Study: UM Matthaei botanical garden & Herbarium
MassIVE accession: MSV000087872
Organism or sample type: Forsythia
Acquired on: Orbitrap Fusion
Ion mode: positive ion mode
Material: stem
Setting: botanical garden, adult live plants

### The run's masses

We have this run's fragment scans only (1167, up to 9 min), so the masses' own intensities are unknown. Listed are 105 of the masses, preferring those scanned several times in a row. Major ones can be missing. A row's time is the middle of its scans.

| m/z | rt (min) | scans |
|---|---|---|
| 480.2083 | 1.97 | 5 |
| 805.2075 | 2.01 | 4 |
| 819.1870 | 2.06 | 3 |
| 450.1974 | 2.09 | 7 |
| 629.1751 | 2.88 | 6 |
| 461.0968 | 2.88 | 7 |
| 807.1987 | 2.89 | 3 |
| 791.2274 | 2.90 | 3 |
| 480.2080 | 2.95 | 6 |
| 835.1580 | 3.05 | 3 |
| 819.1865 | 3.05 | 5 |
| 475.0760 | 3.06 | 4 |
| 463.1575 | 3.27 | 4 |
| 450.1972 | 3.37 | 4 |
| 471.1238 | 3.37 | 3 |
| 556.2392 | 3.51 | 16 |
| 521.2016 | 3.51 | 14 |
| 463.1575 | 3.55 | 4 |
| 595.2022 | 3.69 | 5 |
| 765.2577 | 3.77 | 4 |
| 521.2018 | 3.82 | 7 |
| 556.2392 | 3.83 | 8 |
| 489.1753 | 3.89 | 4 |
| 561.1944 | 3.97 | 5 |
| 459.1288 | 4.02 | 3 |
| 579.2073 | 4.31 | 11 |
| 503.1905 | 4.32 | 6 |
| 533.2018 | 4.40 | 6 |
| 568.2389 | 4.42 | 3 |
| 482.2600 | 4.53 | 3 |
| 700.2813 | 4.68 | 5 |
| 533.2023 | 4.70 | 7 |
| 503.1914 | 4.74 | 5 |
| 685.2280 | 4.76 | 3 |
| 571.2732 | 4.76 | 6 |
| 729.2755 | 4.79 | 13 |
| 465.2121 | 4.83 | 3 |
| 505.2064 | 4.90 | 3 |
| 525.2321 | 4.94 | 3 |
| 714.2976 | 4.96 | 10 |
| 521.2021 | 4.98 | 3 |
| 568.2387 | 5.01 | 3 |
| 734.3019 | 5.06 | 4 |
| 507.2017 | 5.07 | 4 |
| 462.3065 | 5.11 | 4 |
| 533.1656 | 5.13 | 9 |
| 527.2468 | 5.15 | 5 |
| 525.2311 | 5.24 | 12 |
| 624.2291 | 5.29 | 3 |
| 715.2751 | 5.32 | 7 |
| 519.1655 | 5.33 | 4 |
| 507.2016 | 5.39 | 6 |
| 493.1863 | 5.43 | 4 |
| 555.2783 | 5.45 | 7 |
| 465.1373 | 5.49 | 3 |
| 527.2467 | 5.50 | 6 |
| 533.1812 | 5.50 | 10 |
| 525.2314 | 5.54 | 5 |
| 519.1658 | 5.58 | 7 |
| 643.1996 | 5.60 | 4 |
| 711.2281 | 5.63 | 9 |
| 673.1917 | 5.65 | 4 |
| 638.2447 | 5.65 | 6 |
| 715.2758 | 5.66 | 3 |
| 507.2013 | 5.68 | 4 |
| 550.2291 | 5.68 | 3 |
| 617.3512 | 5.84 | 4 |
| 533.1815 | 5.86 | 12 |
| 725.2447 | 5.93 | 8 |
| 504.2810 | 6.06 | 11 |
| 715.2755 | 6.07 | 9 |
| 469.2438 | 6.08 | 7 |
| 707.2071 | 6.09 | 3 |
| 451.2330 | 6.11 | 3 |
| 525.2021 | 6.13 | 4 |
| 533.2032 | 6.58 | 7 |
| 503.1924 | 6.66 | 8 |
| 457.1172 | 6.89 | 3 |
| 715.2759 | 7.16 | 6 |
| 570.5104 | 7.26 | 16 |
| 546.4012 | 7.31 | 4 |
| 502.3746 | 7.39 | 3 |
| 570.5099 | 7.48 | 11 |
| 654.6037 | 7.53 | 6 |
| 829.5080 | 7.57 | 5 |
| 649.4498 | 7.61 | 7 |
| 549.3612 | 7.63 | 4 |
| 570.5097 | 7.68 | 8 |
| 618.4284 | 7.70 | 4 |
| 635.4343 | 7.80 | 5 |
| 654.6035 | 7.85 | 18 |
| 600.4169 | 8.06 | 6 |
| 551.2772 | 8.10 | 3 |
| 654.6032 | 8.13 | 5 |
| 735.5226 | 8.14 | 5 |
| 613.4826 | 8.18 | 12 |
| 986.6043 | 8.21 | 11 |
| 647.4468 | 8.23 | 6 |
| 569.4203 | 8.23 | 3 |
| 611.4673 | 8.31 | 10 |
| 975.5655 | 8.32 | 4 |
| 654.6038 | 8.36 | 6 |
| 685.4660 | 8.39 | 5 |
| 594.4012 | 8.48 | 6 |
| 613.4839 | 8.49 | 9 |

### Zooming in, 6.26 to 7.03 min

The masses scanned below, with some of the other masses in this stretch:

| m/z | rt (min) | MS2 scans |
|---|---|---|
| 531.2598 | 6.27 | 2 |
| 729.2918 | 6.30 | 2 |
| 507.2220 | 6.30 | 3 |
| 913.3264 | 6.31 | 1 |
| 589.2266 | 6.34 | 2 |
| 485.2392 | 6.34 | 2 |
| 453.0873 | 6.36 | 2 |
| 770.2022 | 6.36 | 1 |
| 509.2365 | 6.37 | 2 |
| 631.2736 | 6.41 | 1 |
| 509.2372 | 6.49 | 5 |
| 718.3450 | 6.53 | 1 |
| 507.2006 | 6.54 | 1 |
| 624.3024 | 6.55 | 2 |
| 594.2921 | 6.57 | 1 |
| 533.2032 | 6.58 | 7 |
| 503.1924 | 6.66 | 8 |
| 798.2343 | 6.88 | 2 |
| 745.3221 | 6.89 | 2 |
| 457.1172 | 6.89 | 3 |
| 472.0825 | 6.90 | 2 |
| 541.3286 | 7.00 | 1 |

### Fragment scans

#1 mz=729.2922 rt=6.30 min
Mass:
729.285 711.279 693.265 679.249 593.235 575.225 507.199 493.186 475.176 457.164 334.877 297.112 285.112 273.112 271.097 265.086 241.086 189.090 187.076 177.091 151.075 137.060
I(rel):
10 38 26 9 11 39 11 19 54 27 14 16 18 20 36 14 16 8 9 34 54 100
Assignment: [M+H]+ of C41H44O12; a weak lead is COc1cc(CC2COC(=O)C2Cc2cc(OC)c(O)c(-c3cc(CC4C(=O)OCC4Cc4ccc(OC)c(OC)c4)cc(OC)c3O)c2)ccc1O or something close to it. Estimated probability 0.52. Likely class: Furanoid lignans.
Peak formulas, by exact mass: 137.060 = C8H9O2+; 151.075 = C9H11O2+; 177.091 = C11H13O2+; 187.076 = C12H11O2+; 189.090 = C12H13O2+; 241.086 = C15H13O3+; 265.086 = C17H13O3+; 271.097 = C16H15O4+; 273.112 = C16H17O4+; 285.112 = C17H17O4+; 297.112 = C18H17O4+; 457.164 = C28H25O6+; 475.176 = C28H27O7+; 493.186 = C28H29O8+; 575.225 = C33H35O9+; 593.235 = C40H33O5+; 711.279 = C41H43O11+ loss of H2O; 729.285 = C41H45O12+ precursor
Possible structures for C41H44O12 [M+H]+ (probability): COc1cc(CC2COC(=O)C2Cc2cc(OC)c(O)c(-c3cc(CC4C(=O)OCC4Cc4ccc(OC)c(OC)c4)cc(OC)c3O)c2)ccc1O 6%; COc1cc(CC2C(=O)OCC2Cc2cc(OC)c(O)c(-c3cc(CC4C(=O)OCC4Cc4ccc(OC)c(OC)c4)cc(OC)c3O)c2)ccc1O 6%; not listed 88%

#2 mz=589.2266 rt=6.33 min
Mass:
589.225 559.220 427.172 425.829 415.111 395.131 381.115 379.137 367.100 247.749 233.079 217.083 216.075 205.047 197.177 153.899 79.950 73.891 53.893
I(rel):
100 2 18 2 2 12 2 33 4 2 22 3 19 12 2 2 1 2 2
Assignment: Ion C28H38NaO12+, likely [M+Na]+ of C28H38O12; structure open. Estimated probability 0.98.
Peak formulas, by exact mass: 205.047 = C9H10NaO4+; 216.075 = C11H13NaO3+•; 217.083 = C11H14NaO3+; 233.079 = C11H14NaO4+; 367.100 = C15H20NaO9+; 379.137 = C17H24NaO8+; 381.115 = C16H22NaO9+; 395.131 = C17H24NaO9+; 427.172 = C22H28NaO7+; 589.225 = C28H38NaO12+ precursor

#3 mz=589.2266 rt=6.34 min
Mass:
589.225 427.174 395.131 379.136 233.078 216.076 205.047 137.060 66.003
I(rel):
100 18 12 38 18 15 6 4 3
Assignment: Ion C28H38NaO12+, likely [M+Na]+ of C28H38O12; structure open. Estimated probability 0.99.
Peak formulas, by exact mass: 137.060 = C8H9O2+; 205.047 = C9H10NaO4+; 216.076 = C11H13NaO3+•; 233.078 = C11H14NaO4+; 379.136 = C17H24NaO8+; 395.131 = C17H24NaO9+; 427.174 = C22H28NaO7+; 589.225 = C28H38NaO12+ precursor

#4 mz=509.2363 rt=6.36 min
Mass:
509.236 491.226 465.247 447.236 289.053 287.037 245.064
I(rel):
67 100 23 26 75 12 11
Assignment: Ion C24H38NaO10+, likely [M+Na]+ of C24H38O10; structure open. Estimated probability 0.99.
Peak formulas, by exact mass: 245.064 = C8H14NaO7+; 287.037 = C9H12NaO9+; 289.053 = C9H14NaO9+; 447.236 = C23H36NaO7+ loss of CH2O3; 465.247 = C23H38NaO8+ loss of CO2; 491.226 = C24H36NaO9+ loss of H2O; 509.236 = C24H38NaO10+ precursor

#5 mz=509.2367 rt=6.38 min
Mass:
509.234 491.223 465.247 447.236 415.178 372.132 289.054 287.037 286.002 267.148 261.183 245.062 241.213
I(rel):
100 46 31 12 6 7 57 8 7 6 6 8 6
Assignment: Ion C24H38NaO10+, likely [M+Na]+ of C24H38O10; structure open. Estimated probability 0.97.
Peak formulas, by exact mass: 245.062 = C8H14NaO7+; 261.183 = C15H26NaO2+; 287.037 = C9H12NaO9+; 289.054 = C9H14NaO9+; 447.236 = C23H36NaO7+ loss of CH2O3; 465.247 = C23H38NaO8+ loss of CO2; 491.223 = C24H36NaO9+ loss of H2O; 509.234 = C24H38NaO10+ precursor

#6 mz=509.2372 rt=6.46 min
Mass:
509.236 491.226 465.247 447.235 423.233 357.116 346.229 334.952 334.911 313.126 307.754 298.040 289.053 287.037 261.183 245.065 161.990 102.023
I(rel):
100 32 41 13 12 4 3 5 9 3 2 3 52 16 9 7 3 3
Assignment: Ion C24H38NaO10+, likely [M+Na]+ of C24H38O10; structure open. Estimated probability 0.97.
Peak formulas, by exact mass: 261.183 = C15H26NaO2+; 287.037 = C9H12NaO9+; 289.053 = C9H14NaO9+; 313.126 = C13H22NaO7+; 357.116 = C14H22NaO9+; 423.233 = C21H36NaO7+ loss of C3H2O3; 447.235 = C23H36NaO7+ loss of CH2O3; 465.247 = C23H38NaO8+ loss of CO2; 491.226 = C24H36NaO9+ loss of H2O; 509.236 = C24H38NaO10+ precursor

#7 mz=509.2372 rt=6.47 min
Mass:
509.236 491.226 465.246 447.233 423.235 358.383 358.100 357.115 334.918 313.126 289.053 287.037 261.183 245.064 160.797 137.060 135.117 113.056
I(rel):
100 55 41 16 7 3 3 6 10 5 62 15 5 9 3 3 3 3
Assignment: Ion C24H38NaO10+, likely [M+Na]+ of C24H38O10; structure open. Estimated probability 0.97.
Peak formulas, by exact mass: 135.117 = C10H15+; 137.060 = C8H9O2+; 245.064 = C8H14NaO7+; 261.183 = C15H26NaO2+; 287.037 = C9H12NaO9+; 289.053 = C9H14NaO9+; 313.126 = C13H22NaO7+; 357.115 = C14H22NaO9+; 423.235 = C21H36NaO7+ loss of C3H2O3; 465.246 = C23H38NaO8+ loss of CO2; 491.226 = C24H36NaO9+ loss of H2O; 509.236 = C24H38NaO10+ precursor

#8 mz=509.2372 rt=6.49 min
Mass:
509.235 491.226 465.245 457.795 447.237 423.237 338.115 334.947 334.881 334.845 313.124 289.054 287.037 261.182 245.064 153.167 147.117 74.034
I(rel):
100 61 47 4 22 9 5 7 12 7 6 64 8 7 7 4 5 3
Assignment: Ion C24H38NaO10+, likely [M+Na]+ of C24H38O10; structure open. Estimated probability 0.97.
Peak formulas, by exact mass: 147.117 = C11H15+; 245.064 = C8H14NaO7+; 261.182 = C15H26NaO2+; 287.037 = C9H12NaO9+; 289.054 = C9H14NaO9+; 423.237 = C21H36NaO7+ loss of C3H2O3; 447.237 = C23H36NaO7+ loss of CH2O3; 465.245 = C23H38NaO8+ loss of CO2; 491.226 = C24H36NaO9+ loss of H2O; 509.235 = C24H38NaO10+ precursor

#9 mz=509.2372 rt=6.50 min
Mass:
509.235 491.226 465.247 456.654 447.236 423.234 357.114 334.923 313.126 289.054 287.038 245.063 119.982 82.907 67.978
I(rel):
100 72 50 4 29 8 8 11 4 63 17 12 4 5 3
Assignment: Ion C24H38NaO10+, likely [M+Na]+ of C24H38O10; structure open. Estimated probability 0.98.
Peak formulas, by exact mass: 245.063 = C8H14NaO7+; 287.038 = C9H12NaO9+; 289.054 = C9H14NaO9+; 313.126 = C13H22NaO7+; 357.114 = C14H22NaO9+; 423.234 = C21H36NaO7+ loss of C3H2O3; 447.236 = C23H36NaO7+ loss of CH2O3; 465.247 = C23H38NaO8+ loss of CO2; 491.226 = C24H36NaO9+ loss of H2O; 509.235 = C24H38NaO10+ precursor

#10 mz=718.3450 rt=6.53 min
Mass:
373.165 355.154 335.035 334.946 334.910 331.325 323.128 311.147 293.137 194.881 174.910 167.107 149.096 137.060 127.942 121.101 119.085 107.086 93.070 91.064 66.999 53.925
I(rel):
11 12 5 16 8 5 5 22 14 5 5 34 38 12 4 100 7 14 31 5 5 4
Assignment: By mass alone: 121.101 C9H13+, 119.085 C9H11+, 107.086 C8H11+, 93.070 C7H9+. No confident formula. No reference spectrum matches.

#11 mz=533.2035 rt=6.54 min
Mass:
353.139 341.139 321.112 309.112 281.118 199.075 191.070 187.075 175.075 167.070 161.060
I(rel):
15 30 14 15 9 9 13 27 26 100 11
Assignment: Level 3: related to the [M+H-H2O]+ ion of Dehydrodiconiferyl alcohol 4-O-beta-D-glucopyranoside, COc1cc(C2Oc3c(OC)cc(C=CCO)cc3C2CO)ccc1OC1OC(CO)C(O)C(O)C1O, with +CH2O (+30.0106 Da). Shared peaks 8, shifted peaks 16. Ion formula C27H33O11+. The link is tentative.
Peak formulas, by exact mass: 161.060 = C10H9O2+; 167.070 = C9H11O3+; 175.075 = C11H11O2+; 187.075 = C12H11O2+; 191.070 = C11H11O3+; 199.075 = C13H11O2+; 281.118 = C18H17O3+; 309.112 = C19H17O4+; 321.112 = C20H17O4+; 341.139 = C20H21O5+; 353.139 = C21H21O5+

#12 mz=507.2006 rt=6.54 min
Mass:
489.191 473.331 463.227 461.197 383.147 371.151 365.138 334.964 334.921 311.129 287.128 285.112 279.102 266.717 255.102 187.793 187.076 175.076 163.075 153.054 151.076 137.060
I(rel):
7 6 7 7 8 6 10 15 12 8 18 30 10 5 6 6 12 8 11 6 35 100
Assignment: Ion C29H31O8+, likely [M+H]+ of C29H30O8; structure open. Estimated probability 0.87.
Peak formulas, by exact mass: 137.060 = C8H9O2+; 151.076 = C9H11O2+; 153.054 = C8H9O3+; 163.075 = C10H11O2+; 175.076 = C11H11O2+; 187.076 = C12H11O2+; 255.102 = C16H15O3+; 279.102 = C18H15O3+; 285.112 = C17H17O4+; 287.128 = C17H19O4+; 311.129 = C19H19O4+; 365.138 = C22H21O5+; 371.151 = C21H23O6+; 461.197 = C28H29O6+ loss of CH2O2; 489.191 = C29H29O7+ loss of H2O

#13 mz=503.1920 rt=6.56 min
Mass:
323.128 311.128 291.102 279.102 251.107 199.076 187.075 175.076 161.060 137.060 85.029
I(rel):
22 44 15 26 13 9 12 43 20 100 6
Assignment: The ion is C26H31O10+. Estimated probability 1.00.
Peak formulas, by exact mass: 85.029 = C4H5O2+; 137.060 = C8H9O2+; 161.060 = C10H9O2+; 175.076 = C11H11O2+; 187.075 = C12H11O2+; 199.076 = C13H11O2+; 251.107 = C17H15O2+; 279.102 = C18H15O3+; 291.102 = C19H15O3+; 311.128 = C19H19O4+; 323.128 = C20H19O4+

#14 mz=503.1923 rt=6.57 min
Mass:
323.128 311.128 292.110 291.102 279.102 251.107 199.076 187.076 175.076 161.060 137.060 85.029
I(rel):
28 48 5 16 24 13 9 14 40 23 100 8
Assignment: The ion is C26H31O10+. Estimated probability 1.00.
Peak formulas, by exact mass: 85.029 = C4H5O2+; 137.060 = C8H9O2+; 161.060 = C10H9O2+; 175.076 = C11H11O2+; 187.076 = C12H11O2+; 199.076 = C13H11O2+; 251.107 = C17H15O2+; 279.102 = C18H15O3+; 291.102 = C19H15O3+; 311.128 = C19H19O4+; 323.128 = C20H19O4+

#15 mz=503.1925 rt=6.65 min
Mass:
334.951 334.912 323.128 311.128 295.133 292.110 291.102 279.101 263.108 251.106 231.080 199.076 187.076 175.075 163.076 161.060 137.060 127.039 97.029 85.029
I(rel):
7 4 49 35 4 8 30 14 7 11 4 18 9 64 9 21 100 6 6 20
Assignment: The ion is C26H31O10+. Estimated probability 1.00.
Peak formulas, by exact mass: 85.029 = C4H5O2+; 97.029 = C5H5O2+; 127.039 = C6H7O3+; 137.060 = C8H9O2+; 161.060 = C10H9O2+; 163.076 = C10H11O2+; 175.075 = C11H11O2+; 187.076 = C12H11O2+; 199.076 = C13H11O2+; 231.080 = C17H11O+; 251.106 = C17H15O2+; 263.108 = C18H15O2+; 279.101 = C18H15O3+; 291.102 = C19H15O3+; 295.133 = C19H19O3+; 311.128 = C19H19O4+; 323.128 = C20H19O4+

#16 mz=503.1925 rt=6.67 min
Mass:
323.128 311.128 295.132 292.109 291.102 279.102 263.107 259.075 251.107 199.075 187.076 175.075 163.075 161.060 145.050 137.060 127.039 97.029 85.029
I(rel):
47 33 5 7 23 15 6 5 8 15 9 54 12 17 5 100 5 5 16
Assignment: The ion is C26H31O10+. Estimated probability 1.00.
Peak formulas, by exact mass: 85.029 = C4H5O2+; 97.029 = C5H5O2+; 127.039 = C6H7O3+; 137.060 = C8H9O2+; 145.050 = C6H9O4+; 161.060 = C10H9O2+; 163.075 = C10H11O2+; 175.075 = C11H11O2+; 187.076 = C12H11O2+; 199.075 = C13H11O2+; 251.107 = C17H15O2+; 259.075 = C18H11O2+; 263.107 = C18H15O2+; 279.102 = C18H15O3+; 291.102 = C19H15O3+; 295.132 = C19H19O3+; 311.128 = C19H19O4+; 323.128 = C20H19O4+

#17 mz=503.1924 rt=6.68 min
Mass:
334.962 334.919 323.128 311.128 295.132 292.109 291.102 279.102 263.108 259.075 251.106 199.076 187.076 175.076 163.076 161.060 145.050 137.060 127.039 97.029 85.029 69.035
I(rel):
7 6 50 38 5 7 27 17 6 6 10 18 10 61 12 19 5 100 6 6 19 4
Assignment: The ion is C26H31O10+. Estimated probability 1.00.
Peak formulas, by exact mass: 69.035 = C4H5O+; 85.029 = C4H5O2+; 97.029 = C5H5O2+; 127.039 = C6H7O3+; 137.060 = C8H9O2+; 145.050 = C6H9O4+; 161.060 = C10H9O2+; 163.076 = C10H11O2+; 175.076 = C11H11O2+; 187.076 = C12H11O2+; 199.076 = C13H11O2+; 251.106 = C17H15O2+; 259.075 = C18H11O2+; 263.108 = C18H15O2+; 279.102 = C18H15O3+; 291.102 = C19H15O3+; 295.132 = C19H19O3+; 311.128 = C19H19O4+; 323.128 = C20H19O4+

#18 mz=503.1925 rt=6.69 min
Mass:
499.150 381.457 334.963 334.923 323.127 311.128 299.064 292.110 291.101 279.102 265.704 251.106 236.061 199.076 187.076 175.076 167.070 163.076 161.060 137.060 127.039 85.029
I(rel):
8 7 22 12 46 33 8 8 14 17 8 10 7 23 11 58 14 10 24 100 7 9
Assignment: The ion is C26H31O10+. Estimated probability 1.00.
Peak formulas, by exact mass: 85.029 = C4H5O2+; 127.039 = C6H7O3+; 137.060 = C8H9O2+; 161.060 = C10H9O2+; 163.076 = C10H11O2+; 167.070 = C9H11O3+; 175.076 = C11H11O2+; 187.076 = C12H11O2+; 199.076 = C13H11O2+; 251.106 = C17H15O2+; 279.102 = C18H15O3+; 291.101 = C19H15O3+; 311.128 = C19H19O4+; 323.127 = C20H19O4+

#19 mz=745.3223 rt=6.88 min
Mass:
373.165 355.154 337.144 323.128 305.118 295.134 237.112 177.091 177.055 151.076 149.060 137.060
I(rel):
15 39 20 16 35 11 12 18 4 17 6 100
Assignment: The ion is C42H49O12+. Estimated probability 1.00. Likely class: Furanoid lignans.
Peak formulas, by exact mass: 137.060 = C8H9O2+; 149.060 = C9H9O2+; 151.076 = C9H11O2+; 177.055 = C10H9O3+; 177.091 = C11H13O2+; 237.112 = C13H17O4+; 295.134 = C19H19O3+; 305.118 = C20H17O3+; 323.128 = C20H19O4+; 337.144 = C21H21O4+; 355.154 = C21H23O5+; 373.165 = C21H25O6+

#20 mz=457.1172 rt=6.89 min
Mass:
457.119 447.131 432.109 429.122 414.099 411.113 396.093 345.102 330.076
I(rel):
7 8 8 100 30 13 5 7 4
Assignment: Precursor loses CO to 429.122, CH2O2 to 411.113. Ranked ion formulas (unconfirmed): C20H25O10S+, score 0.21. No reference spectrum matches.

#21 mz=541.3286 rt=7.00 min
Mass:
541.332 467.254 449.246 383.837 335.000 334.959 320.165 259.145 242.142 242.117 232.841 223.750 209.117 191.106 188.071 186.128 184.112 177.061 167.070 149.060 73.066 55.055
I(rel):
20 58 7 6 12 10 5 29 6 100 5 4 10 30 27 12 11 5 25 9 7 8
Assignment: By mass alone: 73.066 C4H9O+, 55.055 C4H7+. Ranked ion formulas (unconfirmed): C31H45N2O6+, score 0.09. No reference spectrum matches.

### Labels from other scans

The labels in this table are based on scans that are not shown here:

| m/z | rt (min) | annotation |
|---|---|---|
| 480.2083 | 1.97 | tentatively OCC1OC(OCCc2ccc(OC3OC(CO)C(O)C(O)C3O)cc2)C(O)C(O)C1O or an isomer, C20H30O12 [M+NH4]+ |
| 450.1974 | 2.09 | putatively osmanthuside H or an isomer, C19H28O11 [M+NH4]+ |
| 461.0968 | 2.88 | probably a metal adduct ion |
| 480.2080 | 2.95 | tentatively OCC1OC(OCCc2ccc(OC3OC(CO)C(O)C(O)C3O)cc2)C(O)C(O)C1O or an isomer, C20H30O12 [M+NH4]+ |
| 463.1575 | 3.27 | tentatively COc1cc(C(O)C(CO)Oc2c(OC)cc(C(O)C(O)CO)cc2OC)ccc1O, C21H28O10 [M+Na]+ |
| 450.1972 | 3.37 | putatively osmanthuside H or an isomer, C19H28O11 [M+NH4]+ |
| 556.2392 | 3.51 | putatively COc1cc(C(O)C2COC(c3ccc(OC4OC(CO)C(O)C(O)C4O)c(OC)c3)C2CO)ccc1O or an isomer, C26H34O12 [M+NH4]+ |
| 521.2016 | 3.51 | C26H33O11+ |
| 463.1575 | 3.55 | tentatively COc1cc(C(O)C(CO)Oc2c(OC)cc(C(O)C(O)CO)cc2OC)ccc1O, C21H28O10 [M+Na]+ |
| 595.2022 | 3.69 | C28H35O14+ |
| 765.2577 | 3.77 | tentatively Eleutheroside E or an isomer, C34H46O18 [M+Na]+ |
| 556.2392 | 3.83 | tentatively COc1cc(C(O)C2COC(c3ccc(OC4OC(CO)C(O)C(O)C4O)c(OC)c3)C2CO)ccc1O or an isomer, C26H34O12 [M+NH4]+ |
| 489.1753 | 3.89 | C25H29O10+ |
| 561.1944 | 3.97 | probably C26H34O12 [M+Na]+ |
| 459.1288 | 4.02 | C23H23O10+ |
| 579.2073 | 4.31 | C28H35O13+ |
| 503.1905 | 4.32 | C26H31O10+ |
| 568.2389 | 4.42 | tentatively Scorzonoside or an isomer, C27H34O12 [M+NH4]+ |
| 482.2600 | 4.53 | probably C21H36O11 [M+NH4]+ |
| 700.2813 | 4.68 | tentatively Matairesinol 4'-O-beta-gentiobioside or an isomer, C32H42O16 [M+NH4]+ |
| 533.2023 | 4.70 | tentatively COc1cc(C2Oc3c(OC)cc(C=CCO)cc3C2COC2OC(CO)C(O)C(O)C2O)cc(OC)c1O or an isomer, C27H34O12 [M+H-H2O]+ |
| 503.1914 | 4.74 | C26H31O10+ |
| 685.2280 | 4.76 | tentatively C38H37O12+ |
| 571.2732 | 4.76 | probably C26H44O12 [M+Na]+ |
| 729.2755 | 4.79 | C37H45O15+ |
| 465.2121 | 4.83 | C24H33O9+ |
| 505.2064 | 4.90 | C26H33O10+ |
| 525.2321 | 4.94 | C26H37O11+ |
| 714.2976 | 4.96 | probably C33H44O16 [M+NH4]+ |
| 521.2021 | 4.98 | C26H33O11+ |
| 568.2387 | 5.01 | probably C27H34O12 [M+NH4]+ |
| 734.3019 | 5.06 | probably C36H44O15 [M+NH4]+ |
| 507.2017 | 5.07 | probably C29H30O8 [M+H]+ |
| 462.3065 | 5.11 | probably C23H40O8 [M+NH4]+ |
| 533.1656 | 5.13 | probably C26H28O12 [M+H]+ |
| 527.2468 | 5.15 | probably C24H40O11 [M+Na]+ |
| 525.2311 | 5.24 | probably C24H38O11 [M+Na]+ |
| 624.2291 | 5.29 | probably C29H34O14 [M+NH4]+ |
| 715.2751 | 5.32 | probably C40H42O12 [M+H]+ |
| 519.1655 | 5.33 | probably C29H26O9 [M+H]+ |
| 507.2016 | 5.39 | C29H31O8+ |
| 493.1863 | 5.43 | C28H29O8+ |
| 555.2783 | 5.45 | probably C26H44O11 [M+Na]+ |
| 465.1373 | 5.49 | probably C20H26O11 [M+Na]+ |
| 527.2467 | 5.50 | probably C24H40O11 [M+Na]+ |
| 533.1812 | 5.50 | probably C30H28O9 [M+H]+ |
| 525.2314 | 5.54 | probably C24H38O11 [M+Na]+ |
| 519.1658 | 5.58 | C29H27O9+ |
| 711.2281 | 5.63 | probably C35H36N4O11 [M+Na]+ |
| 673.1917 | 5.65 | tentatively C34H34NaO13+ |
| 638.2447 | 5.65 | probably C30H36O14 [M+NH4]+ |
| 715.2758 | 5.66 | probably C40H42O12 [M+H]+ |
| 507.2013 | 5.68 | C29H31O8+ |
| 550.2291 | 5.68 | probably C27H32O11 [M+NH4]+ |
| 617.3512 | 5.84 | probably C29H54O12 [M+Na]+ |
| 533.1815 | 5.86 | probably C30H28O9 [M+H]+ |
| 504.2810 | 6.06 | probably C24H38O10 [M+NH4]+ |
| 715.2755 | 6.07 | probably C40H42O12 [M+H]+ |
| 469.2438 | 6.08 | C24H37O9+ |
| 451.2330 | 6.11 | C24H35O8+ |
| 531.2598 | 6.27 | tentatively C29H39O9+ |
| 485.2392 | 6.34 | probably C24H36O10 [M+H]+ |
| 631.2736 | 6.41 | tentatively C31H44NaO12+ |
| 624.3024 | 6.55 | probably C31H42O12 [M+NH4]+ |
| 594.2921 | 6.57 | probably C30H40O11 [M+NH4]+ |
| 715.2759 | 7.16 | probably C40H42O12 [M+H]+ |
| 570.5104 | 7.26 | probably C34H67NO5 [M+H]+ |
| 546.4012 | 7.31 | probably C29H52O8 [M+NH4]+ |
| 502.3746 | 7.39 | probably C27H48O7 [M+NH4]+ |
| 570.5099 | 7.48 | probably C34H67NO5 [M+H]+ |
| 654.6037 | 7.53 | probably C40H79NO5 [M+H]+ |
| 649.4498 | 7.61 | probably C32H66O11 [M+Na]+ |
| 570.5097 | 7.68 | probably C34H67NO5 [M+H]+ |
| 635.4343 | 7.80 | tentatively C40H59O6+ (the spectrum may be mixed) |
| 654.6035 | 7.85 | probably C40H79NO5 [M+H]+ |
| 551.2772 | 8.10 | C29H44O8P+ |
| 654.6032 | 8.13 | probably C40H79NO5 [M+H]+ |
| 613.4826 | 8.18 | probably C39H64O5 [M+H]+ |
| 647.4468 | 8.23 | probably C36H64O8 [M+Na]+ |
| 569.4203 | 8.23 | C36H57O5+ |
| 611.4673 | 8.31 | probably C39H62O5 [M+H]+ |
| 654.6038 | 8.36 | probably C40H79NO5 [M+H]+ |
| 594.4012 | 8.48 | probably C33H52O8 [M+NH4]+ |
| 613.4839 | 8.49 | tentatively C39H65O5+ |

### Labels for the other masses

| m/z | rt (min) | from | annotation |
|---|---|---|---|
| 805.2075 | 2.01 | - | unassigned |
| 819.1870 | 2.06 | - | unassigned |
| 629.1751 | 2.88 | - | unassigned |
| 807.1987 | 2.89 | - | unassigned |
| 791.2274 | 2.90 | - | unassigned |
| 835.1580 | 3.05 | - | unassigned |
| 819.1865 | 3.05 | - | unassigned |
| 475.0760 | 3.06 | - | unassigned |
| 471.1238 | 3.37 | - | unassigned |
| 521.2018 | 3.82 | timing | probably [M+H-H2O]+ of the molecule that gives 556.2392 (C26H34O12) |
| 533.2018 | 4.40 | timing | probably [M+H-H2O]+ of the molecule that gives 568.2389 (tentatively Scorzonoside or an isomer) |
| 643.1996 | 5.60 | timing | probably [M+Na]+ of the molecule that gives 638.2447 (C30H36O14) |
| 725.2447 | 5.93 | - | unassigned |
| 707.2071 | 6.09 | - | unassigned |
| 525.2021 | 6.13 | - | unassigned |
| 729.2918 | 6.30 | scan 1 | tentatively COc1cc(CC2COC(=O)C2Cc2cc(OC)c(O)c(-c3cc(CC4C(=O)OCC4Cc4ccc(OC)c(OC)c4)cc(OC)c3O)c2)ccc1O or an isomer, C41H44O12 [M+H]+ |
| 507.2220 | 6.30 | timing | probably [M+Na]+ of the molecule that gives 485.2392 (C24H36O10) |
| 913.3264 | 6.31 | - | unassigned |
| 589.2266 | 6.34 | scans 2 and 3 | probably C28H38O12 [M+Na]+ |
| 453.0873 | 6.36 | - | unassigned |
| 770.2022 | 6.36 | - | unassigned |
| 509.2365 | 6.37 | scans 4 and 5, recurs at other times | probably C24H38O10 [M+Na]+ (perhaps background, or a peak's tail) |
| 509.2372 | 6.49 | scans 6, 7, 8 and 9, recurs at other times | probably C24H38O10 [M+Na]+ (perhaps background, or a peak's tail) |
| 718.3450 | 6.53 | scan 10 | unassigned |
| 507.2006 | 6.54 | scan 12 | probably C29H30O8 [M+H]+ |
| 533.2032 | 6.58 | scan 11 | C27H33O11+ |
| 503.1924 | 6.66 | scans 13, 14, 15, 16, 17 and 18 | C26H31O10+ |
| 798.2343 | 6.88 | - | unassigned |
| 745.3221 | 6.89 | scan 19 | C42H49O12+ |
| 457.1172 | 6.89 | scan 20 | unassigned |
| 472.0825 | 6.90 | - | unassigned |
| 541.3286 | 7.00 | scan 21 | unassigned |
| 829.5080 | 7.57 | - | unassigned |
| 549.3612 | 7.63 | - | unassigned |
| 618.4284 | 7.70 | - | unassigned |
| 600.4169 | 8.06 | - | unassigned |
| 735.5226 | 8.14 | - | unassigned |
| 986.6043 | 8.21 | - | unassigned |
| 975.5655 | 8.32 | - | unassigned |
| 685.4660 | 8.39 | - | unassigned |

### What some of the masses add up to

- At 3.83 min, 2 masses probably come from one molecule, tentatively COc1cc(C(O)C2COC(c3ccc(OC4OC(CO)C(O)C(O)C4O)c(OC)c3)C2CO)ccc1O or an isomer (C26H34O12): 556.2392 [M+NH4]+ and 521.2018 [M+H-H2O]+.
- At 4.42 min, 2 masses probably come from one molecule, tentatively Scorzonoside or an isomer (C27H34O12): 568.2389 [M+NH4]+ and 533.2018 [M+H-H2O]+.
- At 5.65 min, 2 masses probably come from one molecule, C30H36O14: 638.2447 [M+NH4]+ and 643.1996 [M+Na]+.
- At 6.34 min, 2 masses probably come from one molecule, C24H36O10: 485.2392 [M+H]+ and 507.2220 [M+Na]+.